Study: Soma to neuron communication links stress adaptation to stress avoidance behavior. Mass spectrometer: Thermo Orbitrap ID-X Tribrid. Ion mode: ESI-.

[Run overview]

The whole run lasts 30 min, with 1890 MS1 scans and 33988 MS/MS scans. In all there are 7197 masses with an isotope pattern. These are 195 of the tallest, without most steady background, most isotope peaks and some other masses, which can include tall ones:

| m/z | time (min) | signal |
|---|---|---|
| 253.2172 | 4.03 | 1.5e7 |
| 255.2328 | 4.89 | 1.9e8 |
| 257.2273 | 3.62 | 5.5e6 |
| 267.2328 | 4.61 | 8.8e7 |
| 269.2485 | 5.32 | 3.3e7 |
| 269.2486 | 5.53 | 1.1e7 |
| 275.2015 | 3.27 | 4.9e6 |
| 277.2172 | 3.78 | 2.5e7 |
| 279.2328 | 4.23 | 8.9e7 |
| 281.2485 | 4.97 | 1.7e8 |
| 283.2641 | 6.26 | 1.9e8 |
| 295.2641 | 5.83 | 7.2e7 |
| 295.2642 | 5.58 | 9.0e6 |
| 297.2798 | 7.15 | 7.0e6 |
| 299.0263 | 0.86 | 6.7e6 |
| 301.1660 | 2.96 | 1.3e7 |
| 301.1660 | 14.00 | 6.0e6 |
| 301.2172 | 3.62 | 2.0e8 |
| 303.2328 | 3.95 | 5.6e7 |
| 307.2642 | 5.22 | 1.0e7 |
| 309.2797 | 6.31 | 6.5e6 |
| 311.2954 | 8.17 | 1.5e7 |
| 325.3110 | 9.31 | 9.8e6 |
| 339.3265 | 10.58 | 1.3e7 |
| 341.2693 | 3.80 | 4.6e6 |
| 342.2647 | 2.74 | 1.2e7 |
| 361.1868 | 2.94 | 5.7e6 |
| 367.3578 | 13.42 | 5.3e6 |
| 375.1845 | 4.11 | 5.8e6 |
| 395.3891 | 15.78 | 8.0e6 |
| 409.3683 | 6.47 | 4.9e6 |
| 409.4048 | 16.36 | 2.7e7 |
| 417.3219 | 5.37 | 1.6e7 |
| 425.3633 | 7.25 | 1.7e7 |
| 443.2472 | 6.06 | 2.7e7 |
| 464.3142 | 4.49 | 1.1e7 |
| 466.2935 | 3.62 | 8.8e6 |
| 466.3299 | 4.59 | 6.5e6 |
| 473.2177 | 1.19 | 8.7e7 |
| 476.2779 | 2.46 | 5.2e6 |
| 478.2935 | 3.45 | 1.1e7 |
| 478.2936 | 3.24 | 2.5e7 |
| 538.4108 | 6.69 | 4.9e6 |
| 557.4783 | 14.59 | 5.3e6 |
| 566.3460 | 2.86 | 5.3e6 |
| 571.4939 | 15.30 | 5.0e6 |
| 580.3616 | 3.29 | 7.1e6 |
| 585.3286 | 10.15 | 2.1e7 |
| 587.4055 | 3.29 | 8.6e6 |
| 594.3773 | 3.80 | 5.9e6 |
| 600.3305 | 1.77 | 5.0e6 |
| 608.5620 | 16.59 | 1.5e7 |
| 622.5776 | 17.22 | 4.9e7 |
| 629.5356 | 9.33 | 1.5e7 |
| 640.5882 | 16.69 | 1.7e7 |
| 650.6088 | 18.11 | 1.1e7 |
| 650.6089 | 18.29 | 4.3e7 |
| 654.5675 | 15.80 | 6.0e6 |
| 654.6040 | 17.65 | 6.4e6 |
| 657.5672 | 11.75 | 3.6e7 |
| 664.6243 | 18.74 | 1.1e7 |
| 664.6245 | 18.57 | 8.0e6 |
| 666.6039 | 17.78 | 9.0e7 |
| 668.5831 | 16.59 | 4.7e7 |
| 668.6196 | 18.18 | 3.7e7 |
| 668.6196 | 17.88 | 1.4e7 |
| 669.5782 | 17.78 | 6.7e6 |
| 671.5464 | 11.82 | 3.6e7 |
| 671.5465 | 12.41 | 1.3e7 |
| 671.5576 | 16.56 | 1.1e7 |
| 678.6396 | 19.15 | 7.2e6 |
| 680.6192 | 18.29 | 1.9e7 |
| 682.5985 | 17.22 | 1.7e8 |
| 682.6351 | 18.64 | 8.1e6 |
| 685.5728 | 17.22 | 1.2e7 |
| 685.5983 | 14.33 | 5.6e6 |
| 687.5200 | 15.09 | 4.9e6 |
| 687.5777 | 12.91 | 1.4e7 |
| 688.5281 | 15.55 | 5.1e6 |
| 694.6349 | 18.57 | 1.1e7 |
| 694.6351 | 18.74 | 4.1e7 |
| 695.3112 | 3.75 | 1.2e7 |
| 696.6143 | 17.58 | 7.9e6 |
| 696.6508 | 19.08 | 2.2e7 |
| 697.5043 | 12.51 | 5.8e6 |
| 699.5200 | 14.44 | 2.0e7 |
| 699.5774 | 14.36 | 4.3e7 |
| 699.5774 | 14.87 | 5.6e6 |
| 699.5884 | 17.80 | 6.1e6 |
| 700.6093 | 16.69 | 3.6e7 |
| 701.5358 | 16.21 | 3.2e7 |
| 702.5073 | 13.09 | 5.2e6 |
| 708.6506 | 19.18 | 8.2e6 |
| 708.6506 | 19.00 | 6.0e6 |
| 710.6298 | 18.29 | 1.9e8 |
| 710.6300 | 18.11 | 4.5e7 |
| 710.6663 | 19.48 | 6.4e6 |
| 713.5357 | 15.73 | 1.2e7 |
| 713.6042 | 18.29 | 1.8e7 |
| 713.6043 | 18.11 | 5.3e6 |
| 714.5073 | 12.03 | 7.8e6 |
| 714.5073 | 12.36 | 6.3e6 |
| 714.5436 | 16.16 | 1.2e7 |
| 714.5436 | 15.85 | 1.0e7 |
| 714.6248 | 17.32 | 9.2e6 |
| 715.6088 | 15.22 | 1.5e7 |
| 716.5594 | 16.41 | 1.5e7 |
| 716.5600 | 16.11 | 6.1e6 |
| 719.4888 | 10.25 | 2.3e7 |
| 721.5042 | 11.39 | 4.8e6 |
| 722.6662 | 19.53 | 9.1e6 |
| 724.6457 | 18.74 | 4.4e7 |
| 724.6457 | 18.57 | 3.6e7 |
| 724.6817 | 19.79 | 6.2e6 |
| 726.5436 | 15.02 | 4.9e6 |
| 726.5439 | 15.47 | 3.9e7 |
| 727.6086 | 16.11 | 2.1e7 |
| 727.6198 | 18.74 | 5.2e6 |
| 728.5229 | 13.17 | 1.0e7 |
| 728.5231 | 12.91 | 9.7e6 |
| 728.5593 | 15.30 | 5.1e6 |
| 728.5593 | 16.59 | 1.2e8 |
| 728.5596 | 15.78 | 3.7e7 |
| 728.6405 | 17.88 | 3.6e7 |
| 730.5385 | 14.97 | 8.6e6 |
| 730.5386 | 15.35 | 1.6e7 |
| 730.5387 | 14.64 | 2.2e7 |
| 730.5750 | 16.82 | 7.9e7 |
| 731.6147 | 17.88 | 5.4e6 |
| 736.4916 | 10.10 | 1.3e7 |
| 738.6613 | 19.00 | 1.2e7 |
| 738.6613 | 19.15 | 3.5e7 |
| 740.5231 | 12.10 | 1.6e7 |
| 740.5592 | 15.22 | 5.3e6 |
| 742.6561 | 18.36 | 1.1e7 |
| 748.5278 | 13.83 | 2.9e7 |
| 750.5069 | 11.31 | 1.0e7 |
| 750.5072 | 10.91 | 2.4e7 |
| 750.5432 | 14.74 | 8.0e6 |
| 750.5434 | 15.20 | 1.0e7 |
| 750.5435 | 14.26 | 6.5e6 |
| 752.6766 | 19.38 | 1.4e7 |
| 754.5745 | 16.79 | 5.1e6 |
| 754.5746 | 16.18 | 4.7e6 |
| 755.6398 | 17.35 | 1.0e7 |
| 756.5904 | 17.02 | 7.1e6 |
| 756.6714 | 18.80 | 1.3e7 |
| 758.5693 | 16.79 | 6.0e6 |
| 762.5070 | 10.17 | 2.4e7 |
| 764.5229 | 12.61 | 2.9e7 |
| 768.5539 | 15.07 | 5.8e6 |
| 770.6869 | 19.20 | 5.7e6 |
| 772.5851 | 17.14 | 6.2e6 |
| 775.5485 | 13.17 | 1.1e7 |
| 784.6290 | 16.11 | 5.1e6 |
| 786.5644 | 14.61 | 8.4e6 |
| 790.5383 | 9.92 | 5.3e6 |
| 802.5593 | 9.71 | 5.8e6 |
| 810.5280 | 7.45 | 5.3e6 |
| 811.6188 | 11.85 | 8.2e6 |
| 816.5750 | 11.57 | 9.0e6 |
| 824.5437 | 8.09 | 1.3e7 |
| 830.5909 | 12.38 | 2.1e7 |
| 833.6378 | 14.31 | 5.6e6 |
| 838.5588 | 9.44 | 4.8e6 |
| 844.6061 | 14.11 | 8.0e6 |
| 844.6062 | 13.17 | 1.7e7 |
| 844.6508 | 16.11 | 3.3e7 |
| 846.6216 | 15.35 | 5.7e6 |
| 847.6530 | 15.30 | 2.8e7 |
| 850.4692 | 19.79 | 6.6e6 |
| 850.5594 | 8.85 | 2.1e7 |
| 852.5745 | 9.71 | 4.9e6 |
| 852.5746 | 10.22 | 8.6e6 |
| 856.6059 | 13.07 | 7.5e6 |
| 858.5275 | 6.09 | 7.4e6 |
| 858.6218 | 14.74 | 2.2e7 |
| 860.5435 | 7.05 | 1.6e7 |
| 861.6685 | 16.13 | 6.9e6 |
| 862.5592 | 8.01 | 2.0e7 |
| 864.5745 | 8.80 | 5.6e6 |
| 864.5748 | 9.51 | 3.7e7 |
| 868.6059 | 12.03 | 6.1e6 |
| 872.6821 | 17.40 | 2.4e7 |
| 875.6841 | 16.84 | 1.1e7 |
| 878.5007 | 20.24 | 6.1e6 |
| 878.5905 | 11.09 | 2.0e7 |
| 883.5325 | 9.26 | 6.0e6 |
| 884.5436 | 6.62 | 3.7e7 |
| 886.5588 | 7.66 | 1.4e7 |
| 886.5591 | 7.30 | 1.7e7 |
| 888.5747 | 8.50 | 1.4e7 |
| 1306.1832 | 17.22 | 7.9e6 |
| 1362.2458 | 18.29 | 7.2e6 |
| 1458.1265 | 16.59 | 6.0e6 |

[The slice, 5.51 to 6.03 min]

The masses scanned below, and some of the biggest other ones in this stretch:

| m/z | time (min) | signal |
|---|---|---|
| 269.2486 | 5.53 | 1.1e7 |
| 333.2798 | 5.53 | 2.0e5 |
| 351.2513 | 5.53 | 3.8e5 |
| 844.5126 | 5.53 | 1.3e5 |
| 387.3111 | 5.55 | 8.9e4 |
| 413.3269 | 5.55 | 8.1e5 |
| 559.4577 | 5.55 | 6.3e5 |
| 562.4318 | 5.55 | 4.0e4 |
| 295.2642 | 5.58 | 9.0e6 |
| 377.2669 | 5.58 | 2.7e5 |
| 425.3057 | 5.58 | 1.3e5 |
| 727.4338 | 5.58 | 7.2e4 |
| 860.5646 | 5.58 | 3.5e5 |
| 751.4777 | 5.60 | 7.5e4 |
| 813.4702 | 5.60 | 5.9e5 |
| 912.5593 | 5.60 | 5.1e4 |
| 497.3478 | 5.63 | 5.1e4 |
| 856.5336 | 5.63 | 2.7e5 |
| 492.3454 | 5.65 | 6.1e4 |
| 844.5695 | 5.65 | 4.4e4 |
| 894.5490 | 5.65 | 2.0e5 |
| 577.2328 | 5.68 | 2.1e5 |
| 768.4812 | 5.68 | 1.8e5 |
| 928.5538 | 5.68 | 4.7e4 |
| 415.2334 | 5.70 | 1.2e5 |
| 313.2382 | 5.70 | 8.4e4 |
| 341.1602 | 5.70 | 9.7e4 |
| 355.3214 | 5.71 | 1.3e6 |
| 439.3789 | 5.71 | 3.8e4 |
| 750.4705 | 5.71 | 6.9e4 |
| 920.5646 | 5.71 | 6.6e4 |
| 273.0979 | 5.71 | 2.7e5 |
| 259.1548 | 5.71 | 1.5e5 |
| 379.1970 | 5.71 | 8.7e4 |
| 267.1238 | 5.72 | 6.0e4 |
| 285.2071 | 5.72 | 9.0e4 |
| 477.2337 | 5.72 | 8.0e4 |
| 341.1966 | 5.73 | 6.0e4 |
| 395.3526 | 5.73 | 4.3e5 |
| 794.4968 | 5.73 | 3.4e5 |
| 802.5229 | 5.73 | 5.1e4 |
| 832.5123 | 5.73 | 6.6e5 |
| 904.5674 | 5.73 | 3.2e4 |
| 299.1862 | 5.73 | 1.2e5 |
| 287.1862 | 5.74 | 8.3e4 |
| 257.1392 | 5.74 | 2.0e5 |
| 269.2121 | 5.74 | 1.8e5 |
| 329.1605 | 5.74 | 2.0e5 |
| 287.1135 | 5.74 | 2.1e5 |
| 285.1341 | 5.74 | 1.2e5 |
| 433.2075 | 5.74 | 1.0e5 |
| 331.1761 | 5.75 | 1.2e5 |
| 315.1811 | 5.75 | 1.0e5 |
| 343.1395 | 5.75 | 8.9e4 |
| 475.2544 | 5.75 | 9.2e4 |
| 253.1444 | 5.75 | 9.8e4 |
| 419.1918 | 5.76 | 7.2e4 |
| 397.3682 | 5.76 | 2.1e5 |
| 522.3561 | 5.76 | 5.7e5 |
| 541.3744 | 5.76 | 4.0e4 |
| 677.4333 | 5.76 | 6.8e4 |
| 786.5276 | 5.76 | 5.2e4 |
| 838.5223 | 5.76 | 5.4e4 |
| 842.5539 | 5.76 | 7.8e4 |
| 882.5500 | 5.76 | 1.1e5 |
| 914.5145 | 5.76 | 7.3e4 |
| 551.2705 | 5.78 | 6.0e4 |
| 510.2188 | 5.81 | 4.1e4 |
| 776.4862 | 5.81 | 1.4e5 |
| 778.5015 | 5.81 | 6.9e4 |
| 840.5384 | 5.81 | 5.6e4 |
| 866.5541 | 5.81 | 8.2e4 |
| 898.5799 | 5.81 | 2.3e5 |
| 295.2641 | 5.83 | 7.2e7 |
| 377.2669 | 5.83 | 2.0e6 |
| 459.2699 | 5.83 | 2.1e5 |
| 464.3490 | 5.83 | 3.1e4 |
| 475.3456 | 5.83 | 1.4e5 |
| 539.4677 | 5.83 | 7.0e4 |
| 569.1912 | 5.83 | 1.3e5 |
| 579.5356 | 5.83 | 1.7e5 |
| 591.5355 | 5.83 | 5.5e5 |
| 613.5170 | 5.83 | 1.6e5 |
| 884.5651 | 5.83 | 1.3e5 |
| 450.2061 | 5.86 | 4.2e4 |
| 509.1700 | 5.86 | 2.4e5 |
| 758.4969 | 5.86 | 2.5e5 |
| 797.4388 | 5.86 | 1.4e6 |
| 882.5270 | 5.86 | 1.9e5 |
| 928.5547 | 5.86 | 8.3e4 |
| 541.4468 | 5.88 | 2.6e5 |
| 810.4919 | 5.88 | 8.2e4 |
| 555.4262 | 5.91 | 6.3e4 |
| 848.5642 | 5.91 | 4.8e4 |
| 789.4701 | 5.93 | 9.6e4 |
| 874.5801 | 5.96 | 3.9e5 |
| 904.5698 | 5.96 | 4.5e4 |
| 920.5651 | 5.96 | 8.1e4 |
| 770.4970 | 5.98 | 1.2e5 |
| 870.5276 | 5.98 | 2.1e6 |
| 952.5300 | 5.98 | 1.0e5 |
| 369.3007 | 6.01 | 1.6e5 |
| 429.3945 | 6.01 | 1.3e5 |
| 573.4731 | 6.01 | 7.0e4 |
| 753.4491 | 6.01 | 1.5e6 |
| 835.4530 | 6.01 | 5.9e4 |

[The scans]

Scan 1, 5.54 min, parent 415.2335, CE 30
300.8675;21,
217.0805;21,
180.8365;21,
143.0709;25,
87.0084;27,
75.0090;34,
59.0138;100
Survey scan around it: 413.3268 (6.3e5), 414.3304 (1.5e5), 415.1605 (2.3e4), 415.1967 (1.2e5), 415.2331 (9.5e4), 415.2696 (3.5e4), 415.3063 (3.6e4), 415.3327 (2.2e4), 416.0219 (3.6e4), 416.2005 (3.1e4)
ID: Composition C21H35O8-; not identified further.
Peaks:
  m/z 143.0709 C7H11O3-
  m/z 87.0084 C3H3O3-
  m/z 75.0090 C2H3O3-
  m/z 59.0138 C2H3O2-

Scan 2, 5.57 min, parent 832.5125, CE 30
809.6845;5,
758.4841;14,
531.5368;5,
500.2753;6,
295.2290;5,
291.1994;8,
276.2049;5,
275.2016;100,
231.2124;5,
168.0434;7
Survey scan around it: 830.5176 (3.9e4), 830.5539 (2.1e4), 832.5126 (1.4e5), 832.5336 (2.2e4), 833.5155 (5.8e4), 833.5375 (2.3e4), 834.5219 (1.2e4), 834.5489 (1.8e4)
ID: Ion C46H75NO10P-, likely [M+CH3COO]- of C44H72NO8P; structure open. Class: Glycerophospholipids.
Peaks:
  m/z 275.2016 C18H27O2-
  m/z 231.2124 C17H27-
  m/z 168.0434 C4H11NO4P-

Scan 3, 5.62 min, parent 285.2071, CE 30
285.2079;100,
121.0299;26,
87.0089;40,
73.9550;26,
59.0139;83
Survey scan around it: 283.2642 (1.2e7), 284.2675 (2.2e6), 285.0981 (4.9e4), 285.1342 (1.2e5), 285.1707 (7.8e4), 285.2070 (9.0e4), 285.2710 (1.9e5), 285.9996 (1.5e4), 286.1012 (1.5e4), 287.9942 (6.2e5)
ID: Best ion formula, uncertain: C16H29O4-. The spectrum may be mixed.
Peaks:
  m/z 285.2079 C16H29O4- precursor
  m/z 121.0299 C7H5O2-
  m/z 87.0089 C3H3O3- (C13H26O lost)
  m/z 59.0139 C2H3O2-

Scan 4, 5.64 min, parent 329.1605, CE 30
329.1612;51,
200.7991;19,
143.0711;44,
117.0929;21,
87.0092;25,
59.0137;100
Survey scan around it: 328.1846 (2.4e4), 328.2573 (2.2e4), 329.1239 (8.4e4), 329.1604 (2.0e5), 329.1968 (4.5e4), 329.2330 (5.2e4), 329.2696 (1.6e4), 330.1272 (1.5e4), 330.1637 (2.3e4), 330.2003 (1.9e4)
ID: Best ion formula, uncertain: C16H25O7-. The spectrum may be mixed.
Peaks:
  m/z 329.1612 C16H25O7- precursor
  m/z 143.0711 C7H11O3- (C9H14O4 lost)
  m/z 117.0929 C6H13O2-
  m/z 87.0092 C3H3O3-
  m/z 59.0137 C2H3O2-

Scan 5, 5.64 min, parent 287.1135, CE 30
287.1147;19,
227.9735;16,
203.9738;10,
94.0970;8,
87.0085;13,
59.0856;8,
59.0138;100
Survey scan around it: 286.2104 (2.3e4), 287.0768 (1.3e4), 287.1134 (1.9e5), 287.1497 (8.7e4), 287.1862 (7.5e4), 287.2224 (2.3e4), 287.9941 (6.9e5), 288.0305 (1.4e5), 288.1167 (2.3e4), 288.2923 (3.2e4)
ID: Best ion formula, uncertain: C13H19O7-. The spectrum may be mixed.
Peaks:
  m/z 287.1147 C13H19O7- precursor
  m/z 87.0085 C3H3O3-
  m/z 59.0856 C4H11-
  m/z 59.0138 C2H3O2-

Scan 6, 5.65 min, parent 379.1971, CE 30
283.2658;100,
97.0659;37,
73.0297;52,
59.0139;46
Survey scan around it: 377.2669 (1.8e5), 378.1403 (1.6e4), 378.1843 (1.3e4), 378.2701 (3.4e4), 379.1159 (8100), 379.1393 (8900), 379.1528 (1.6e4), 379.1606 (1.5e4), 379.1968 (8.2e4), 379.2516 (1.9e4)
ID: Best ion formula, uncertain: C17H31O9-.
Peaks:
  m/z 97.0659 C6H9O-
  m/z 73.0297 C3H5O2-
  m/z 59.0139 C2H3O2-

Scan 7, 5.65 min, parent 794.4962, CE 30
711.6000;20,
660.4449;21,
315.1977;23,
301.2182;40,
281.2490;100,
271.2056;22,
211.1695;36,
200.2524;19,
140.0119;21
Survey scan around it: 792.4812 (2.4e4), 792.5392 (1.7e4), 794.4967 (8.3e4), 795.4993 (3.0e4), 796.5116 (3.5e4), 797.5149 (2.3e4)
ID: Best ion formula, uncertain: C43H73NO10P-. Class: Glycerophospholipids. A better scan would help confirm this.
Peaks:
  m/z 281.2490 C18H33O2-
  m/z 211.1695 C13H23O2-
  m/z 140.0119 C2H7NO4P-

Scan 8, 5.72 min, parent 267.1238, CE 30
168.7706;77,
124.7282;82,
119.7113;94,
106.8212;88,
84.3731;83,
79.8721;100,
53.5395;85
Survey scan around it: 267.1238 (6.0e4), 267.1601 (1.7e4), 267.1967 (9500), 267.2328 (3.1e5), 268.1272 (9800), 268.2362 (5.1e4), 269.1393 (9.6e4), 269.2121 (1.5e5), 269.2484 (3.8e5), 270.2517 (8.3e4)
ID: Best ion formula, uncertain: C14H19O5-. Another ion of the same compound would help confirm this. The spectrum may be mixed.

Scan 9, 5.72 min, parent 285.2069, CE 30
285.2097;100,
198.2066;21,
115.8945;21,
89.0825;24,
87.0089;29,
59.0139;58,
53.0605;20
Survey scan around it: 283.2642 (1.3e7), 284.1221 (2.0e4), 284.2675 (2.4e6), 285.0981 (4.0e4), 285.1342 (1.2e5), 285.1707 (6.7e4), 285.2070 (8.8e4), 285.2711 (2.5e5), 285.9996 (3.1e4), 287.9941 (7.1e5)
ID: Best ion formula, uncertain: C16H29O4-. The spectrum may be mixed.
Peaks:
  m/z 285.2097 C16H29O4- precursor
  m/z 87.0089 C3H3O3- (C13H26O lost)
  m/z 59.0139 C2H3O2-

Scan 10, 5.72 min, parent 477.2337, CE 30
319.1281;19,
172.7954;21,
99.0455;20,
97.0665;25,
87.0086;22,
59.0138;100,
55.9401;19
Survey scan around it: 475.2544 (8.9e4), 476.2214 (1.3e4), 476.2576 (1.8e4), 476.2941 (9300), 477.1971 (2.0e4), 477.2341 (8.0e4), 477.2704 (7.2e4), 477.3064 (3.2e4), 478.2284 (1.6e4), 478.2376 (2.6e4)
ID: Composition C22H37O11-; not identified further. A better scan would help confirm this. The spectrum may be mixed.
Peaks:
  m/z 99.0455 C5H7O2-
  m/z 97.0665 C6H9O-
  m/z 87.0086 C3H3O3-
  m/z 59.0138 C2H3O2-

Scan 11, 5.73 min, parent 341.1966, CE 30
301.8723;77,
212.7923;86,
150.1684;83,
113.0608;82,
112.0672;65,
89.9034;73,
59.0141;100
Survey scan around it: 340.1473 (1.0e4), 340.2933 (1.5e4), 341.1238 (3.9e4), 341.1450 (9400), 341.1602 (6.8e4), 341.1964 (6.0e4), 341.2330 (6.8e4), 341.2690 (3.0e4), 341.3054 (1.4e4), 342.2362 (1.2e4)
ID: Best ion formula, uncertain: C18H29O6-. The spectrum may be mixed.

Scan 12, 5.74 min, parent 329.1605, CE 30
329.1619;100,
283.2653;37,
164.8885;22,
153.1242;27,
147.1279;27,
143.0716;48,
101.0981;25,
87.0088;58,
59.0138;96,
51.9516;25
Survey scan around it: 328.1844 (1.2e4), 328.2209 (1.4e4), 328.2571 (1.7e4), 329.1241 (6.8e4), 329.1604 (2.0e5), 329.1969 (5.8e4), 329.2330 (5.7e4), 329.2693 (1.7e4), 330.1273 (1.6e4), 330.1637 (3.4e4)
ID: Best ion formula, uncertain: C16H25O7-. A better scan would help confirm this. The spectrum may be mixed.
Peaks:
  m/z 329.1619 C16H25O7- precursor
  m/z 143.0716 C7H11O3- (C9H14O4 lost)
  m/z 101.0981 C6H13O-
  m/z 87.0088 C3H3O3-
  m/z 59.0138 C2H3O2-

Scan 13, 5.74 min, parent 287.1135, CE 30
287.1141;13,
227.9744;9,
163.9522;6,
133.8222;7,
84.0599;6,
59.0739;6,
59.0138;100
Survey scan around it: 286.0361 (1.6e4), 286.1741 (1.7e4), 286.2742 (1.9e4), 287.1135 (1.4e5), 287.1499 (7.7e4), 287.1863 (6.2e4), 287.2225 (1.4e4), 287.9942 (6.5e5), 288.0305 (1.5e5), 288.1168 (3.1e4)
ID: Composition C13H19O7-; not identified further. A better scan would help confirm this. The spectrum may be mixed.
Peaks:
  m/z 287.1141 C13H19O7- precursor
  m/z 59.0138 C2H3O2-

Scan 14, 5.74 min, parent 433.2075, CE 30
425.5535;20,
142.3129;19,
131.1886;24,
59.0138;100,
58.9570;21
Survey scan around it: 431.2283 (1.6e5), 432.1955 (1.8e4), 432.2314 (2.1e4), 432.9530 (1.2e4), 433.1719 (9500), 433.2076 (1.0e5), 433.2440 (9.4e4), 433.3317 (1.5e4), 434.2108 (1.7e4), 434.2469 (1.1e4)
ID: Composition C20H33O10-; not identified further. A better scan would help confirm this. The spectrum may be mixed.
Peaks:
  m/z 59.0138 C2H3O2-

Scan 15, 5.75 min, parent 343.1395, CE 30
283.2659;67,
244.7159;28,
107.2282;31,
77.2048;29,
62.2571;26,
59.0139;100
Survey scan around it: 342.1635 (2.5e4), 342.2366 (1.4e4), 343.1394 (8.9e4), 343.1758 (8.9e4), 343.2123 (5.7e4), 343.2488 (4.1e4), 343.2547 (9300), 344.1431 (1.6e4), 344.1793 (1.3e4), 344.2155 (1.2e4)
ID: Composition C16H23O8-; not identified further. A better scan would help confirm this. Much of the strong signal is not assigned to this ion. The spectrum may be mixed.

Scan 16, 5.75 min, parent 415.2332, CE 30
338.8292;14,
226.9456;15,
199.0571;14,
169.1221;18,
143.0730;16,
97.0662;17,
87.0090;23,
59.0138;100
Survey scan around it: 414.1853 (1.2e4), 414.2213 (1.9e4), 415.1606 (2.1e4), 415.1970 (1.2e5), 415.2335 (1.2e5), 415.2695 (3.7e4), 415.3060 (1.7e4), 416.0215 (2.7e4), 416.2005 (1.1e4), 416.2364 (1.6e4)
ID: Composition C21H35O8-; not identified further. A better scan would help confirm this. The spectrum may be mixed.
Peaks:
  m/z 97.0662 C6H9O-
  m/z 87.0090 C3H3O3-
  m/z 59.0138 C2H3O2-

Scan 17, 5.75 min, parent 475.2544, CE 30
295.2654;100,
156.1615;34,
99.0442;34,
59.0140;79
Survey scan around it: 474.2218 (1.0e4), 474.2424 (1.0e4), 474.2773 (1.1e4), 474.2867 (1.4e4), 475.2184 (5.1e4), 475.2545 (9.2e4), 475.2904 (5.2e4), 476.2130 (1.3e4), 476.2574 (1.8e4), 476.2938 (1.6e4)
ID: Composition C23H39O10-; not identified further. A better scan would help confirm this. The spectrum may be mixed.

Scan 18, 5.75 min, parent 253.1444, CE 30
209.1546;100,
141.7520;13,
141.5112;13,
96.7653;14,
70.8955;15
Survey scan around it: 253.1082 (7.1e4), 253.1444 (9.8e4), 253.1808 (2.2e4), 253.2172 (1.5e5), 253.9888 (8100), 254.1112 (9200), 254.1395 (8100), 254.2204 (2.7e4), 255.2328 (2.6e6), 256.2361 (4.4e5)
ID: Ion C14H21O4-, likely [M-H]- of C14H22O4; structure open. A better scan would help confirm this. The spectrum may be mixed.
Peaks:
  m/z 209.1546 C13H21O2- (CO2 lost)
Structure candidates for C14H22O4 [M-H]-, most likely first:
  C=C1C(=O)OC(CCCCCCCC)C1C(=O)O: 25%
  none of these: 75%

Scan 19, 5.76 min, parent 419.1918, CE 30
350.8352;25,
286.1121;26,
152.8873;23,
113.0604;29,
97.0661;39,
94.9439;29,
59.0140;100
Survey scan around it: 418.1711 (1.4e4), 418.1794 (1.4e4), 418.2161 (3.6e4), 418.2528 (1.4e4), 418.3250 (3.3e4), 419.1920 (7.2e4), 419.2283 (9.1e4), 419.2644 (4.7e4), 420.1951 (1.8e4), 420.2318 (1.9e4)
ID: Composition C19H31O10-; not identified further. A better scan would help confirm this. The spectrum may be mixed.
Peaks:
  m/z 113.0604 C6H9O2-
  m/z 97.0661 C6H9O-
  m/z 59.0140 C2H3O2-

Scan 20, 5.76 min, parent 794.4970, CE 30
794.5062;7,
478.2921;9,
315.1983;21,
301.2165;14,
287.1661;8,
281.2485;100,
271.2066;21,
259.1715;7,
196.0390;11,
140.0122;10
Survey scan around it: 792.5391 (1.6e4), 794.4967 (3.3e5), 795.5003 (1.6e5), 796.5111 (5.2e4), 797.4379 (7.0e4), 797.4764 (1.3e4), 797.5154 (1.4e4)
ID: Ion C43H73NO10P-, likely [M-H]- of C43H74NO10P; structure open. Class: Glycerophospholipids.
Peaks:
  m/z 794.5062 C43H73NO10P- precursor
  m/z 315.1983 C23H25N-•
  m/z 301.2165 C20H29O2-
  m/z 287.1661 C18H23O3-
  m/z 281.2485 C18H33O2-
  m/z 271.2066 C19H27O-
  m/z 140.0122 C2H7NO4P-
Structure candidates for C43H74NO10P [M-H]-, most likely first:
  CCCCCCCCC=CCCCCCCCC(=O)OCC(COP(=O)(O)OCCN)OC(=O)CCCC=CCC1C=CC(=O)C1C=CC(O)CCCCC: 18%
  CCCCCCCCC=CCCCCCCCC(=O)OC(COC(=O)CCCC=CCC1C=CC(=O)C1C=CC(O)CCCCC)COP(=O)(O)OCCN: 5%
  none of these: 77%

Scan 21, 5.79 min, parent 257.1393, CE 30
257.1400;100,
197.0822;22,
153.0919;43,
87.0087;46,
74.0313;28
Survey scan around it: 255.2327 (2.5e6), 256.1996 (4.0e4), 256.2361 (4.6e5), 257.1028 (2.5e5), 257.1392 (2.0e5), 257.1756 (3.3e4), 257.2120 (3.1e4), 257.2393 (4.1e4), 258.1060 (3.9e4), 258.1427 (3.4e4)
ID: Best ion formula, uncertain: C13H21O5-. The spectrum may be mixed.
Peaks:
  m/z 257.1400 C13H21O5- precursor
  m/z 197.0822 C10H13O4- (C3H8O lost)
  m/z 153.0919 C9H13O2- (C4H8O3 lost)
  m/z 87.0087 C3H3O3- (C10H18O2 lost)

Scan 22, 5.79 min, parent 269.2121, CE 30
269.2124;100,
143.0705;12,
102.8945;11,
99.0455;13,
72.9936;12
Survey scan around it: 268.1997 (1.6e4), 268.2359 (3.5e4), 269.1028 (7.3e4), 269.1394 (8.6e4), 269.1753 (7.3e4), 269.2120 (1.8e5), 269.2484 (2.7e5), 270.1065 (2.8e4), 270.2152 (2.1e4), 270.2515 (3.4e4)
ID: Composition C16H29O3-; not identified further.
Peaks:
  m/z 269.2124 C16H29O3- precursor
  m/z 143.0705 C7H11O3- (C9H18 lost)
  m/z 99.0455 C5H7O2- (C11H22O lost)
  m/z 72.9936 C2HO3- (C14H28 lost)

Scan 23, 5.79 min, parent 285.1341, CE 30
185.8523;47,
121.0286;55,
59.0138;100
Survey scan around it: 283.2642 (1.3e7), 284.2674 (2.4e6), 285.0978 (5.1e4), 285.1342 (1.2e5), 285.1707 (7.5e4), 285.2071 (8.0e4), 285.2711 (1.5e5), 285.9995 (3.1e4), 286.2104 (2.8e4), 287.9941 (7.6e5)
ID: Best ion formula, uncertain: C14H21O6-. The spectrum may be mixed.
Peaks:
  m/z 121.0286 C7H5O2- (C7H16O4 lost)
  m/z 59.0138 C2H3O2-

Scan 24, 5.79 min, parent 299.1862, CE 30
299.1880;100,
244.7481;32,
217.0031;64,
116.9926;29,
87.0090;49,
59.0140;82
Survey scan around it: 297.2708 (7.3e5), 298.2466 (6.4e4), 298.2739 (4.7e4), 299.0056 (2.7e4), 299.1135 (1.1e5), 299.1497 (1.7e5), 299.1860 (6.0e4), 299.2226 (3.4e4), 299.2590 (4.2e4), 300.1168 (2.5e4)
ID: Best ion formula, uncertain: C16H27O5-. The spectrum may be mixed.
Peaks:
  m/z 299.1880 C16H27O5- precursor
  m/z 87.0090 C3H3O3-
  m/z 59.0140 C2H3O2-

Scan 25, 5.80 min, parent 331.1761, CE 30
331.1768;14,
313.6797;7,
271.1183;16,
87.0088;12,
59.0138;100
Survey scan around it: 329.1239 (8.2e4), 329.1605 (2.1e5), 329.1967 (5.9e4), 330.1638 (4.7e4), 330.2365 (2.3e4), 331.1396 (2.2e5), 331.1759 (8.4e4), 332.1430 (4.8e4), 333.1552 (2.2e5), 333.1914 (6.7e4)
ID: Composition C16H27O7-; not identified further.
Peaks:
  m/z 331.1768 C16H27O7- precursor
  m/z 271.1183 C13H19O6- (C3H8O lost)
  m/z 87.0088 C3H3O3-
  m/z 59.0138 C2H3O2-

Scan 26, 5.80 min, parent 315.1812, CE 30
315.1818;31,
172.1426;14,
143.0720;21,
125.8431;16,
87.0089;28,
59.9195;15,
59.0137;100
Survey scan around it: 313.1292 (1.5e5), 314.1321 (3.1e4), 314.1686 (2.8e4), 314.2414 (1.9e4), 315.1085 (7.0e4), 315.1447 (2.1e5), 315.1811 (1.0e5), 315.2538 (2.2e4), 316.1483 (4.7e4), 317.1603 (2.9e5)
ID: Composition C16H27O6-; not identified further.
Peaks:
  m/z 315.1818 C16H27O6- precursor
  m/z 143.0720 C7H11O3- (C9H16O3 lost)
  m/z 87.0089 C3H3O3-
  m/z 59.0137 C2H3O2-

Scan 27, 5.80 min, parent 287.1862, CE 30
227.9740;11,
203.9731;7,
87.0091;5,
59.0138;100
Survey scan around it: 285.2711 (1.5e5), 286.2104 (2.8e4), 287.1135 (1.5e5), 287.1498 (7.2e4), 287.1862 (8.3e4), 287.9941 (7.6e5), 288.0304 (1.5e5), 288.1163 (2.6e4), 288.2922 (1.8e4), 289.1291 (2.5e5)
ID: Best ion formula, uncertain: C15H27O5-. Another ion of the same compound would help confirm this. The spectrum may be mixed.
Peaks:
  m/z 87.0091 C3H3O3-
  m/z 59.0138 C2H3O2-

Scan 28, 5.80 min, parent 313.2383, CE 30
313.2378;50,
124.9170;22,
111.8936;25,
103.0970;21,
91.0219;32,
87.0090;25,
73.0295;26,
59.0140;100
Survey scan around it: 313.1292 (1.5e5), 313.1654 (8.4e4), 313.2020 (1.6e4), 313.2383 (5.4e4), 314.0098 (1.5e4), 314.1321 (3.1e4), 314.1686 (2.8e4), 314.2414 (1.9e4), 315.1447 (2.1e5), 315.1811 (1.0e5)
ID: Best ion formula, uncertain: C18H33O4-. The spectrum may be mixed.
Peaks:
  m/z 313.2378 C18H33O4- precursor
  m/z 87.0090 C3H3O3-
  m/z 73.0295 C3H5O2-
  m/z 59.0140 C2H3O2-

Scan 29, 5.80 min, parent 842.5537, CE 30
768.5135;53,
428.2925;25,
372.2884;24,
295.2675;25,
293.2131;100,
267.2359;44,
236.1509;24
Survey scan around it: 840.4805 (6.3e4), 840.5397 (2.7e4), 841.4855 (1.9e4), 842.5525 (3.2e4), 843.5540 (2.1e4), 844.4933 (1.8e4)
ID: Composition C45H81NO11P-; not identified further. Class: Glycerophospholipids.
Peaks:
  m/z 428.2925 C23H43NO4P-
  m/z 293.2131 C18H29O3-
  m/z 236.1509 C10H22NO5-

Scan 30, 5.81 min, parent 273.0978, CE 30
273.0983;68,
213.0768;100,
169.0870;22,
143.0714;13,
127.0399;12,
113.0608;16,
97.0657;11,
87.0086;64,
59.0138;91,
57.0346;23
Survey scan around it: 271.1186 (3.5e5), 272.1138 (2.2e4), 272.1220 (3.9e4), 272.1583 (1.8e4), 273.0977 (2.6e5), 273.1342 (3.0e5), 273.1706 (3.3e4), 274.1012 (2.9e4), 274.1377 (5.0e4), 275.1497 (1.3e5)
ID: Composition C12H17O7-; not identified further.
Peaks:
  m/z 273.0983 C12H17O7- precursor
  m/z 213.0768 C10H13O5- (C2H4O2 lost)
  m/z 169.0870 C9H13O3- (C3H4O4 lost)
  m/z 143.0714 C7H11O3- (C5H6O4 lost)
  m/z 127.0399 C6H7O3- (C6H10O4 lost)
  m/z 113.0608 C6H9O2- (C6H8O5 lost)
  m/z 97.0657 C6H9O- (C6H8O6 lost)
  m/z 87.0086 C3H3O3- (C9H14O4 lost)
  m/z 59.0138 C2H3O2-
  m/z 57.0346 C3H5O-

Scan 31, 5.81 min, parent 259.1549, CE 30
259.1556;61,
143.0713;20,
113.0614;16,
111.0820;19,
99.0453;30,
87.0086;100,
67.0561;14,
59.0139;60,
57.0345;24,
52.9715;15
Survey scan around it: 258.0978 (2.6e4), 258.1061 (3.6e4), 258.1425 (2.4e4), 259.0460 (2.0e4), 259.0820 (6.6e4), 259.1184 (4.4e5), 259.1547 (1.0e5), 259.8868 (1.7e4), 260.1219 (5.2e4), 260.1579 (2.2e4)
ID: Composition C13H23O5-; not identified further.
Peaks:
  m/z 259.1556 C13H23O5- precursor
  m/z 143.0713 C7H11O3- (C6H12O2 lost)
  m/z 113.0614 C6H9O2- (C7H14O3 lost)
  m/z 111.0820 C7H11O- (C6H12O4 lost)
  m/z 99.0453 C5H7O2- (C8H16O3 lost)
  m/z 87.0086 C3H3O3- (C10H20O2 lost)
  m/z 67.0561 C5H7- (C8H16O5 lost)
  m/z 59.0139 C2H3O2-
  m/z 57.0345 C3H5O-

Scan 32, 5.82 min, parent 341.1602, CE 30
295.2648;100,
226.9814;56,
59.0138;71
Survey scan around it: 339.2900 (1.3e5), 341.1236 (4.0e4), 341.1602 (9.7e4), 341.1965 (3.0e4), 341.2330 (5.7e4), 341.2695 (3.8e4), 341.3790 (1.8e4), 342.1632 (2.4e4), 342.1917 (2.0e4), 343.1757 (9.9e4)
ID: Best ion formula, uncertain: C17H25O7-. A better scan would help confirm this. The spectrum may be mixed.

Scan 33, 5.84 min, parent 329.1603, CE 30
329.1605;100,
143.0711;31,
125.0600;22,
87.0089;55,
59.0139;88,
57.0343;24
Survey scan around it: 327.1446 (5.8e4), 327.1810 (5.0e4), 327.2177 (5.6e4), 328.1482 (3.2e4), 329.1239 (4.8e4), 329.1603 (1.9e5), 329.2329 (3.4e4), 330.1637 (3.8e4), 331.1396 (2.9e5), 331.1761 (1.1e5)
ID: Best ion formula, uncertain: C16H25O7-.
Peaks:
  m/z 329.1605 C16H25O7- precursor
  m/z 143.0711 C7H11O3- (C9H14O4 lost)
  m/z 125.0600 C7H9O2-
  m/z 87.0089 C3H3O3-
  m/z 59.0139 C2H3O2-
  m/z 57.0343 C3H5O-

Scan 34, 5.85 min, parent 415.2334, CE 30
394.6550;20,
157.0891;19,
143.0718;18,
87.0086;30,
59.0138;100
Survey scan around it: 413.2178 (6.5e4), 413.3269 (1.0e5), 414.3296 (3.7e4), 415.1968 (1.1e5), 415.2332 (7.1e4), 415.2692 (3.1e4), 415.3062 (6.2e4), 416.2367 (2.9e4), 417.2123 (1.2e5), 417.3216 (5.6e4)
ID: Best ion formula, uncertain: C21H35O8-. The spectrum may be mixed.
Peaks:
  m/z 143.0718 C7H11O3-
  m/z 87.0086 C3H3O3-
  m/z 59.0138 C2H3O2-
Structure candidates for C20H34O6 [M+HCOO]-, most likely first:
  Platenolide II, CCC1CC(C)C(O)C=CC=CCC(C)OC(=O)CC(O)C(OC)C1O: 18%
  none of these: 82%

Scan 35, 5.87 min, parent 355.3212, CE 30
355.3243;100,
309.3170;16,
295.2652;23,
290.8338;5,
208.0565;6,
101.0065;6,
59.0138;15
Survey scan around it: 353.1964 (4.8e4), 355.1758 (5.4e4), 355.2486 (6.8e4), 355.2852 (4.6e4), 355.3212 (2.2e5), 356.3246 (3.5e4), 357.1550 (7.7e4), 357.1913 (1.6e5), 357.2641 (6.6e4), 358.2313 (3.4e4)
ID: Neutral losses: CH2O2 to 309.3170.

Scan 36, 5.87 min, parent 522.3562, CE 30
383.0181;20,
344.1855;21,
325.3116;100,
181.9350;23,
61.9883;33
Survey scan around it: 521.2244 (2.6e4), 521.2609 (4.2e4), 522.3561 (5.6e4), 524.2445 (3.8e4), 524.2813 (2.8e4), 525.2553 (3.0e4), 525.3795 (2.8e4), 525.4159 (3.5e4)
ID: Composition C26H53NO7P-; not identified further. Class: Glycerophospholipids.
Peaks:
  m/z 325.3116 C21H41O2- (C5H12NO5P lost)

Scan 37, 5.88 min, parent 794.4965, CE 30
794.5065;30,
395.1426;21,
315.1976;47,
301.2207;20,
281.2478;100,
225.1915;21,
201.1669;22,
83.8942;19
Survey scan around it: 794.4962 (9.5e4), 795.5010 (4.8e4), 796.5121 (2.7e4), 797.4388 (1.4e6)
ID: Best ion formula, uncertain: C43H73NO10P-.
Peaks:
  m/z 794.5065 C43H73NO10P- precursor
  m/z 395.1426 C23H24O4P-
  m/z 281.2478 C18H33O2-
Structure candidates for C43H74NO10P [M-H]-, most likely first:
  CCCCCCCCC=CCCCCCCCC(=O)OCC(COP(=O)(O)OCCN)OC(=O)CCCC=CCC1C=CC(=O)C1C=CC(O)CCCCC: 8%
  CCCCCCC=CCCCCCCCCCC(=O)OCC(COP(=O)(O)OCCN)OC(=O)CCCC=CCC1C=CC(=O)C1C=CC(O)CCCCC: 3%
  none of these: 89%

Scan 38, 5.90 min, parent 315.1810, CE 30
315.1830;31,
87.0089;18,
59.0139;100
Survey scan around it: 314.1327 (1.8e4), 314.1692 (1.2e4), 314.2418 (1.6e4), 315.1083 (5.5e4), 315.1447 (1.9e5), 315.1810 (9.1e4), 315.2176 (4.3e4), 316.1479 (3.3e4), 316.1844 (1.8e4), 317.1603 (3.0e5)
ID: Composition C16H27O6-; not identified further.
Peaks:
  m/z 315.1830 C16H27O6- precursor
  m/z 87.0089 C3H3O3-
  m/z 59.0139 C2H3O2-

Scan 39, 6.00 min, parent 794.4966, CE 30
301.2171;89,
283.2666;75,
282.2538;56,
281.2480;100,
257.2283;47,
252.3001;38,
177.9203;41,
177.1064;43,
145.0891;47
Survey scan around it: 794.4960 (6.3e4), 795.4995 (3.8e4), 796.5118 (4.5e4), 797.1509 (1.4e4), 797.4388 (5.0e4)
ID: Best ion formula, uncertain: C43H73NO10P-. Class: Glycerophospholipids. A better scan would help confirm this.
Peaks:
  m/z 301.2171 C20H29O2-
  m/z 281.2480 C18H33O2-
  m/z 257.2283 C19H29-
  m/z 145.0891 C10H11N-•

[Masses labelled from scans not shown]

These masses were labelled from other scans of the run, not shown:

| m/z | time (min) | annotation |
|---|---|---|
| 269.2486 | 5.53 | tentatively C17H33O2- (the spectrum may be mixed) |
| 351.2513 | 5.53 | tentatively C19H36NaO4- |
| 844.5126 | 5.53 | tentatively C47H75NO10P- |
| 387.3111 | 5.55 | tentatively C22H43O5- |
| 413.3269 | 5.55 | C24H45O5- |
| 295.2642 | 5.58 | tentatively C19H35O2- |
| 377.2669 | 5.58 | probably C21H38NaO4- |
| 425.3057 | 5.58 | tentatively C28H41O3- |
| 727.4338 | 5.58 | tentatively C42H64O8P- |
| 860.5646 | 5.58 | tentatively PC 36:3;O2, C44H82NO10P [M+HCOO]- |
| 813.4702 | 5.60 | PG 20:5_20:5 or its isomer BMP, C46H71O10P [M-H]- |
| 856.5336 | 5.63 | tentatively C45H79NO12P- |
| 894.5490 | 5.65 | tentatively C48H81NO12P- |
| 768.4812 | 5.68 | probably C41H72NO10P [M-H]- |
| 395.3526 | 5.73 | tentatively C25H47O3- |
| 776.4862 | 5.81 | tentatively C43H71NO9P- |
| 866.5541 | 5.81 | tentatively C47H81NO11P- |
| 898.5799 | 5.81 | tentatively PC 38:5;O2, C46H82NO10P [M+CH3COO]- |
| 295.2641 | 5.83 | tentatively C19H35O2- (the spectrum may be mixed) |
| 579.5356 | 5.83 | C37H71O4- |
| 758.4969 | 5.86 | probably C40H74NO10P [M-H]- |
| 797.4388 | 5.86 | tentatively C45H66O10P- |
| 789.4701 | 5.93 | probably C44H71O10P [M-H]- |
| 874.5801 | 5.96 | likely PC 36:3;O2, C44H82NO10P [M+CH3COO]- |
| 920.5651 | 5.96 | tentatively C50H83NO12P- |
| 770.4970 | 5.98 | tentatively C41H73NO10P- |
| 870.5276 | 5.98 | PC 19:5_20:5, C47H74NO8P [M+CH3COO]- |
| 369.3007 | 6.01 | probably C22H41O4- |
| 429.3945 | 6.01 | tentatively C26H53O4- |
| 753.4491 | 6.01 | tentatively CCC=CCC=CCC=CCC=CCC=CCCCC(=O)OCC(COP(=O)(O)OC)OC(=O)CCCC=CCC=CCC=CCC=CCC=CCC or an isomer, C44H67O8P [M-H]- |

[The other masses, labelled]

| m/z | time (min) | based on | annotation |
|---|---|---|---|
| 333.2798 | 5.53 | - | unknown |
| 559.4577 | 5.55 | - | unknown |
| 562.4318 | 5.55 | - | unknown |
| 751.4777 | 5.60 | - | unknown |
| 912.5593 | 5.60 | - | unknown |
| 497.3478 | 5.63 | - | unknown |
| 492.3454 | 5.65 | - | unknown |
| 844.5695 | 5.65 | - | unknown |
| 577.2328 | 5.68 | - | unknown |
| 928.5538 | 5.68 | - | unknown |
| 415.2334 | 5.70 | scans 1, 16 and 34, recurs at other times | C21H35O8- (perhaps background, or a peak's tail) |
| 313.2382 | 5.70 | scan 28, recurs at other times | tentatively C18H33O4- (the spectrum may be mixed) (perhaps background, or a peak's tail) |
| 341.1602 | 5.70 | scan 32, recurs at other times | tentatively C17H25O7- (the spectrum may be mixed) (perhaps background, or a peak's tail) |
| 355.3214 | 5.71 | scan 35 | unknown |
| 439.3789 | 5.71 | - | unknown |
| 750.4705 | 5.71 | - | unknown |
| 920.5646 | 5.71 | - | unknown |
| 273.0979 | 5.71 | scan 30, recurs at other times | C12H17O7- (perhaps background, or a peak's tail) |
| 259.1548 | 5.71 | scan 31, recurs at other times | C13H23O5- (perhaps background, or a peak's tail) |
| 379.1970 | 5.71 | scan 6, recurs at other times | tentatively C17H31O9- (perhaps background, or a peak's tail) |
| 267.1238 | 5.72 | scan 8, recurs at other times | tentatively C14H19O5- (the spectrum may be mixed) (perhaps background, or a peak's tail) |
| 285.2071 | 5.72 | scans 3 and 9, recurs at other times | tentatively C16H29O4- (the spectrum may be mixed) (perhaps background, or a peak's tail) |
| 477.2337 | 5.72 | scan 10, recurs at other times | probably C22H37O11- (the spectrum may be mixed) (perhaps background, or a peak's tail) |
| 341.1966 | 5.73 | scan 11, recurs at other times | tentatively C18H29O6- (the spectrum may be mixed) (perhaps background, or a peak's tail) |
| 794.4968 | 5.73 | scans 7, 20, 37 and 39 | probably C43H74NO10P [M-H]- |
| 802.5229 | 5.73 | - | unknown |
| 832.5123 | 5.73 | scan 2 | probably C44H72NO8P [M+CH3COO]- |
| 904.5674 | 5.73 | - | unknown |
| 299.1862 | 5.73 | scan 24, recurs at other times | tentatively C16H27O5- (the spectrum may be mixed) (perhaps background, or a peak's tail) |
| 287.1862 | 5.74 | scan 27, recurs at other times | tentatively C15H27O5- (the spectrum may be mixed) (perhaps background, or a peak's tail) |
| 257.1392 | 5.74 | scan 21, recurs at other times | tentatively C13H21O5- (the spectrum may be mixed) (perhaps background, or a peak's tail) |
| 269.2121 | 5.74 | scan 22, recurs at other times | C16H29O3- (perhaps background, or a peak's tail) |
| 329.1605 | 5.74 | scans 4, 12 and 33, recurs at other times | tentatively C16H25O7- (the spectrum may be mixed) (perhaps background, or a peak's tail) |
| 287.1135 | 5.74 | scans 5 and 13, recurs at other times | tentatively C13H19O7- (the spectrum may be mixed) (perhaps background, or a peak's tail) |
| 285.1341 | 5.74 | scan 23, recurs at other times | tentatively C14H21O6- (the spectrum may be mixed) (perhaps background, or a peak's tail) |
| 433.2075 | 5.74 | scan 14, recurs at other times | probably C20H33O10- (the spectrum may be mixed) (perhaps background, or a peak's tail) |
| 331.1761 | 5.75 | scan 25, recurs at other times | C16H27O7- (perhaps background, or a peak's tail) |
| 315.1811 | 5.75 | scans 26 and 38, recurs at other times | C16H27O6- (perhaps background, or a peak's tail) |
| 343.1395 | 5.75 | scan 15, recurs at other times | probably C16H23O8- (the spectrum may be mixed) (perhaps background, or a peak's tail) |
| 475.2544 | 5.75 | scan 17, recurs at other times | probably C23H39O10- (the spectrum may be mixed) (perhaps background, or a peak's tail) |
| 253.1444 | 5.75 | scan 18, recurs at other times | probably C14H22O4 [M-H]- (the spectrum may be mixed) (perhaps background, or a peak's tail) |
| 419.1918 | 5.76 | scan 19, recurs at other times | probably C19H31O10- (the spectrum may be mixed) (perhaps background, or a peak's tail) |
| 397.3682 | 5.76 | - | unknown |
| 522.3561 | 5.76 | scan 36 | C26H53NO7P- |
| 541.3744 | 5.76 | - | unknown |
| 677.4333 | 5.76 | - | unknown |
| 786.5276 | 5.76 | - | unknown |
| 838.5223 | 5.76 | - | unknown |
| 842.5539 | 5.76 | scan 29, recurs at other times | C45H81NO11P- (perhaps background, or a peak's tail) |
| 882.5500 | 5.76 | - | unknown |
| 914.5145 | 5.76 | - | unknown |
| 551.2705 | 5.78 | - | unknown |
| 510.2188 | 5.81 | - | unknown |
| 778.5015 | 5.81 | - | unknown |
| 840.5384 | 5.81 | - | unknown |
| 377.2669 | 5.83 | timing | probably [M-H+CH3COONa]- of the molecule that gives 295.2641 (tentatively C19H36O2) |
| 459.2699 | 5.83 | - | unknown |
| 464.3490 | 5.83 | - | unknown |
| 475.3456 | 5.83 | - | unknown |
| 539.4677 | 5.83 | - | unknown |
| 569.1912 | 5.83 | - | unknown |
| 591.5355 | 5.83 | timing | probably [2M-H]- of the molecule that gives 295.2641 (tentatively C19H36O2) |
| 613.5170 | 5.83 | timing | probably [2M+Na-2H]- of the molecule that gives 295.2641 (tentatively C19H36O2) |
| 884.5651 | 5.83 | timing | probably [M+HCOO]- of the molecule that gives 898.5799 (tentatively PC 38:5;O2) |
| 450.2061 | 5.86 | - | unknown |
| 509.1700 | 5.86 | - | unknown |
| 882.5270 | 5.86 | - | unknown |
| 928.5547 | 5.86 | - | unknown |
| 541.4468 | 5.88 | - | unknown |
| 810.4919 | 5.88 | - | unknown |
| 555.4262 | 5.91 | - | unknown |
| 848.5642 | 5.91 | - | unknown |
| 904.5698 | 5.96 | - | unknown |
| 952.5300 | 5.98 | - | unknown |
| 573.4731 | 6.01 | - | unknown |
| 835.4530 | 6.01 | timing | probably [M-H+CH3COONa]- of the molecule that gives 753.4491 (C44H67O8P) |

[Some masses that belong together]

- At 5.81 min, 2 masses probably come from one molecule, tentatively PC 38:5;O2 (C46H82NO10P): 898.5799 [M+CH3COO]- and 884.5651 [M+HCOO]-.
- At 5.83 min, 4 masses probably come from one molecule, C19H36O2: 295.2641 [M-H]-, 377.2669 [M-H+CH3COONa]-, 591.5355 [2M-H]- and 613.5170 [2M+Na-2H]-.
- At 6.01 min, 2 masses probably come from one molecule, tentatively CCC=CCC=CCC=CCC=CCC=CCCCC(=O)OCC(COP(=O)(O)OC)OC(=O)CCCC=CCC=CCC=CCC=CCC=CCC or an isomer (C44H67O8P): 753.4491 [M-H]- and 835.4530 [M-H+CH3COONa]-.